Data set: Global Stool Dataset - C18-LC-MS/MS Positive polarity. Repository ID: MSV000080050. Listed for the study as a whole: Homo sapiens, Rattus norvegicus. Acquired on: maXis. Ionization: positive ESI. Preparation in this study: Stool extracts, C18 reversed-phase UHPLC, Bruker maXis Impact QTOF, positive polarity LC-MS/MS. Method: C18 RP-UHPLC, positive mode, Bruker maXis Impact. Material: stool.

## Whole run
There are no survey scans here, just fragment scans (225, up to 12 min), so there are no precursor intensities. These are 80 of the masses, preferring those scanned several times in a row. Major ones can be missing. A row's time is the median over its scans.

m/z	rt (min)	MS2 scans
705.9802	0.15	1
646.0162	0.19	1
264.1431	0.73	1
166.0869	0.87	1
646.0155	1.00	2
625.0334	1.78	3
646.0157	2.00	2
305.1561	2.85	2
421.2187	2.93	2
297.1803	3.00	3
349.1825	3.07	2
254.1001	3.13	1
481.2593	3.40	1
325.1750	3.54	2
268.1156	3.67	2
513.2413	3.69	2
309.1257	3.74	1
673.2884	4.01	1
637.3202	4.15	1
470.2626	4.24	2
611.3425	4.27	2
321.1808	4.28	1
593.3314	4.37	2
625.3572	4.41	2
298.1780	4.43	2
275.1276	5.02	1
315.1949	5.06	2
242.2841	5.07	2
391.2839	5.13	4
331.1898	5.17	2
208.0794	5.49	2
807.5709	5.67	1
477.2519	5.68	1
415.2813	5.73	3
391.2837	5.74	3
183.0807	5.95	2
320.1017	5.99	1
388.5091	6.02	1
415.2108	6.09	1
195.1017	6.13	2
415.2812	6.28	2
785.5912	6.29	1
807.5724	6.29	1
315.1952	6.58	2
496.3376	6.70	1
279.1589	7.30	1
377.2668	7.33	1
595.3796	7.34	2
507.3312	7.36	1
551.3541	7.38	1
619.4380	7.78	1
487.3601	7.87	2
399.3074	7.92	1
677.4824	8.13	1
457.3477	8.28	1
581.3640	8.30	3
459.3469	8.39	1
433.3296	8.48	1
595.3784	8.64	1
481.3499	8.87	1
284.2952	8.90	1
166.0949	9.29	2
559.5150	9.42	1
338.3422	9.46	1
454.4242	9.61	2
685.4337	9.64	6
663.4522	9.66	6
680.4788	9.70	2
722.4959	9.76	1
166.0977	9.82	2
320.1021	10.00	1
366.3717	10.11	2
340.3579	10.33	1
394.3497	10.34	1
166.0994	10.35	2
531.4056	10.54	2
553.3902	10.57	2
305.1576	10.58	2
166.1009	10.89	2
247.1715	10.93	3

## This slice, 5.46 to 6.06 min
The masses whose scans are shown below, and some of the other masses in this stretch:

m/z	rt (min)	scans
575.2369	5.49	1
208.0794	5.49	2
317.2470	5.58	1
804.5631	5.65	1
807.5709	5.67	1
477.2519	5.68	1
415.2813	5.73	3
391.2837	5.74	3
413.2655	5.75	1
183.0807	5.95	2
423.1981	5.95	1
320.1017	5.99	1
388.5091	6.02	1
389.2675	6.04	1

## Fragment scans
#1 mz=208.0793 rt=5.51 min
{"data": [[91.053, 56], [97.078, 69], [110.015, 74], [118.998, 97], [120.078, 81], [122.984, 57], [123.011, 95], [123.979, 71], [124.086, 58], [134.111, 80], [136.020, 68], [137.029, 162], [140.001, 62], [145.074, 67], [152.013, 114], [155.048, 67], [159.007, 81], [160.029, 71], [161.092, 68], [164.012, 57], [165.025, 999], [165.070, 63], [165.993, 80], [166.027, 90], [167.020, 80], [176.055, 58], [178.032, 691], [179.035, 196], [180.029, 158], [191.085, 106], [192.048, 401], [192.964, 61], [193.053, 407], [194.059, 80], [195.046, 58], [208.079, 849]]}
Likely formula C11H13NOS ([M+H]+, ion C11H14NOS+). A better scan would help confirm this. Confidence 0.72.
Peak assignments:
- 208.079 C11H14NOS+ precursor
- 192.048 C10H10NOS+
- 178.032 C9H8NOS+
- 136.020 C7H6NS+
- 91.053 C7H7+

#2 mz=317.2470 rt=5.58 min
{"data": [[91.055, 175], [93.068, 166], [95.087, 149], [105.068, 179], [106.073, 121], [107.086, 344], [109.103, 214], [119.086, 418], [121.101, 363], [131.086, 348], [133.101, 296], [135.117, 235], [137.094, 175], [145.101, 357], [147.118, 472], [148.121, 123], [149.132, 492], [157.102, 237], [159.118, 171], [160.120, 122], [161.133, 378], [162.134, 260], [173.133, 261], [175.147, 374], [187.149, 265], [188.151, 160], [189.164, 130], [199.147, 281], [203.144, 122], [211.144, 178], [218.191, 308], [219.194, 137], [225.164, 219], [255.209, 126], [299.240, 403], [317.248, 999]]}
Likely formula C21H32O2 ([M+H]+, ion C21H33O2+). Confidence 0.84.
Peak assignments:
- 317.248 C21H33O2+ precursor
- 255.209 C19H27+
- 199.147 C15H19+
- 189.164 C14H21+
- 175.147 C13H19+
- 173.133 C13H17+
- 161.133 C12H17+
- 157.102 C12H13+
- 149.132 C11H17+
- 145.101 C11H13+
- 135.117 C10H15+
- 133.101 C10H13+
- 131.086 C10H11+
- 121.101 C9H13+
- 119.086 C9H11+
- 107.086 C8H11+
- 91.055 C7H7+

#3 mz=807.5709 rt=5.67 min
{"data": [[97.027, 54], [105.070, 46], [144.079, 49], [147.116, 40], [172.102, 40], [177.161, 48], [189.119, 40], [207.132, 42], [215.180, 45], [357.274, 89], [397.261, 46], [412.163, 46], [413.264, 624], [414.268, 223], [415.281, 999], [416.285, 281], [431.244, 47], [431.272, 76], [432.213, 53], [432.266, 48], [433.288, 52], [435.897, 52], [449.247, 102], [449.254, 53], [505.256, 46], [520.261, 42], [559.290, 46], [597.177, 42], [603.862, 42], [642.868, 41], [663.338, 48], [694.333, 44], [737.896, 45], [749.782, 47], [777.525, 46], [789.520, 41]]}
Best ion formula, uncertain: C48H80NaO8+. Confidence 0.77.
Peak assignments:
- 777.525 C46H74NaO8+
- 449.254 C25H37O7+
- 449.247 C23H38NaO7+
- 431.244 C25H35O6+
- 413.264 C24H38NaO4+
- 397.261 C22H37O6+
- 357.274 C22H38NaO2+
- 215.180 C16H23+
- 147.116 C11H15+
- 105.070 C8H9+

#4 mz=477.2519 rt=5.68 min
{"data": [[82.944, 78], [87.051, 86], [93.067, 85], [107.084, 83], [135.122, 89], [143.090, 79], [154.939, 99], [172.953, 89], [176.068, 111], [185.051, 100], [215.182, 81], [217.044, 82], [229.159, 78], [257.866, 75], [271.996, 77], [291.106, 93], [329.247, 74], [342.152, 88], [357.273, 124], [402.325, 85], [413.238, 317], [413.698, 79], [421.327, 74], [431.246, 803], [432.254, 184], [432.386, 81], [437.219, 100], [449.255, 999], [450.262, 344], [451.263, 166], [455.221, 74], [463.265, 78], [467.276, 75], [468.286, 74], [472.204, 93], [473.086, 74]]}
Losses from the precursor: CO to 449.255, CH2O2 to 431.246, CH2O2 + H2O to 413.238.

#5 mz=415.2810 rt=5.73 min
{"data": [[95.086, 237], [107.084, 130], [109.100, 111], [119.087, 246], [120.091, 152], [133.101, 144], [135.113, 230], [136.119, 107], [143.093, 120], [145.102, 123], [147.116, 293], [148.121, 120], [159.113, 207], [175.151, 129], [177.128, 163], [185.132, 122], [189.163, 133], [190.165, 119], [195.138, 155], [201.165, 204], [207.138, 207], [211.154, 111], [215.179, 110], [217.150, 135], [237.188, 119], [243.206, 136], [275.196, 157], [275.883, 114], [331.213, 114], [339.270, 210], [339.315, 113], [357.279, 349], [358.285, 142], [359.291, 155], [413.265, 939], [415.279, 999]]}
The ion is C24H40NaO4+. Confidence 0.96.
Peak assignments:
- 415.279 C24H40NaO4+ precursor
- 357.279 C24H37O2+
- 339.270 C24H35O+
- 275.196 C16H28NaO2+
- 215.179 C16H23+
- 207.138 C13H19O2+
- 195.138 C12H19O2+
- 189.163 C14H21+
- 185.132 C14H17+
- 177.128 C12H17O+
- 147.116 C11H15+
- 145.102 C11H13+
- 133.101 C10H13+
- 109.100 C8H13+
- 95.086 C7H11+

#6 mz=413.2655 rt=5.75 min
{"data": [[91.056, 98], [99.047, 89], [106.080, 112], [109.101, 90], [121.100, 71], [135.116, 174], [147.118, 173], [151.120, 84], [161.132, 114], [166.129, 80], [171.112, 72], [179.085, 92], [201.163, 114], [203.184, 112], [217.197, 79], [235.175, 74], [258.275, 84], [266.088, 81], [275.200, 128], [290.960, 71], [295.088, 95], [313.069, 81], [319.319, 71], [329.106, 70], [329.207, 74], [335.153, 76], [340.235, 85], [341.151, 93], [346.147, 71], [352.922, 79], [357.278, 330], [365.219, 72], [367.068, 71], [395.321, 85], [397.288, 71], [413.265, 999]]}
The ion is C24H38NaO4+. A better scan would help confirm this.

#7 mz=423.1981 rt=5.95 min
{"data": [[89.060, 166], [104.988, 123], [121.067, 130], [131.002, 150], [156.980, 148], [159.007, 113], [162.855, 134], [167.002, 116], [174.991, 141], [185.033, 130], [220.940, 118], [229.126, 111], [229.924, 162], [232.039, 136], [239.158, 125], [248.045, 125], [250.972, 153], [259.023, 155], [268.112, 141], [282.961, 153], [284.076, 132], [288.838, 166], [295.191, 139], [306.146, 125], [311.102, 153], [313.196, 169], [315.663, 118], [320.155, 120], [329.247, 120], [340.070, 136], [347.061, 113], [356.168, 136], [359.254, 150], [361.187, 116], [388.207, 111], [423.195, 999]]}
Best ion formula, uncertain: C20H32NaO8+. Another ion of the same compound would help confirm this. Much of the strong signal is not assigned to this ion.

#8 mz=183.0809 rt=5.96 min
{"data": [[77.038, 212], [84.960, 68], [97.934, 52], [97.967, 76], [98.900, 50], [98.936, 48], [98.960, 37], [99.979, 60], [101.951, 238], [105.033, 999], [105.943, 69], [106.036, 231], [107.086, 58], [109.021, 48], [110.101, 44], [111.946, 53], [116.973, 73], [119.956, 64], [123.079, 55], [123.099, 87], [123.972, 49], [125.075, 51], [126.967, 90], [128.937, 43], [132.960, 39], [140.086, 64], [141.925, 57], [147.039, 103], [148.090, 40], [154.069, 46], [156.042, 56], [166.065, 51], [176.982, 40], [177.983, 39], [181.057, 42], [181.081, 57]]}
Tentatively Benzophenone, O=C(c1ccccc1)c1ccccc1 (C13H10O, [M+H]+). Confidence 0.58. Class: Benzene and substituted derivatives.
Peak assignments:
- 105.033 C7H5O+
- 77.038 C6H5+
Possible structures for C13H10O [M+H]+ (probability):
- Benzophenone, O=C(c1ccccc1)c1ccccc1: 0.58
- none of these: 0.42

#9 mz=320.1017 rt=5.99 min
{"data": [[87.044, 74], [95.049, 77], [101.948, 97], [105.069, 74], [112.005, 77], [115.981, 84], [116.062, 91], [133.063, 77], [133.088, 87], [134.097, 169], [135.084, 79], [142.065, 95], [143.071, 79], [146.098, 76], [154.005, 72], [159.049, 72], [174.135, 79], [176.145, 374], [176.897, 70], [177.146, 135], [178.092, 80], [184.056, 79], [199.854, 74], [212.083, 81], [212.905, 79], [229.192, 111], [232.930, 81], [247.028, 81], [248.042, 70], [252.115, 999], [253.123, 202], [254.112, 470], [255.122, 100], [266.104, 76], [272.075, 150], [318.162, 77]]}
Low-mass fragments fit 142.065 C10H8N+, 134.097 C9H12N+, 105.069 C8H9+, 87.044 C4H7O2+.

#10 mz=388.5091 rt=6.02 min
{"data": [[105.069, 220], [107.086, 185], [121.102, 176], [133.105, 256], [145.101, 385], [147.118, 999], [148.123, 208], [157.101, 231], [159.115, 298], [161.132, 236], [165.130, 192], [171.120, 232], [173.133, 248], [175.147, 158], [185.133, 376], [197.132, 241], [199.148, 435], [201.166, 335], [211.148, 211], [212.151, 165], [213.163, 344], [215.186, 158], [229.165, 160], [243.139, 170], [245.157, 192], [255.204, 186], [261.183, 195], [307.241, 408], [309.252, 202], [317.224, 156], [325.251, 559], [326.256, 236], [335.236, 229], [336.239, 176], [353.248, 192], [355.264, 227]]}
Low-mass fragments fit 173.133 C13H17+, 161.132 C12H17+, 157.101 C12H13+, 145.101 C11H13+, 121.102 C9H13+, 107.086 C8H11+.

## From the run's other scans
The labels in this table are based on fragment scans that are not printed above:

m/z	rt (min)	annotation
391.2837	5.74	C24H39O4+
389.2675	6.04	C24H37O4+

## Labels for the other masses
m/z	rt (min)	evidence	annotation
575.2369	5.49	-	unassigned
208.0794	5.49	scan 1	probably C11H13NOS [M+H]+
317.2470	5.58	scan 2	probably C21H32O2 [M+H]+
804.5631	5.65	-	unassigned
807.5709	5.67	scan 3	tentatively C48H80NaO8+
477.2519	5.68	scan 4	unassigned
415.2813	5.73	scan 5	C24H40NaO4+
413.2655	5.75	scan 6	probably C24H38NaO4+
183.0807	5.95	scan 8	tentatively Benzophenone, C13H10O [M+H]+, usually a lab contaminant
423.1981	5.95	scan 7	tentatively C20H32NaO8+ (the spectrum may be mixed)
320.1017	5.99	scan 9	unassigned
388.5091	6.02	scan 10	unassigned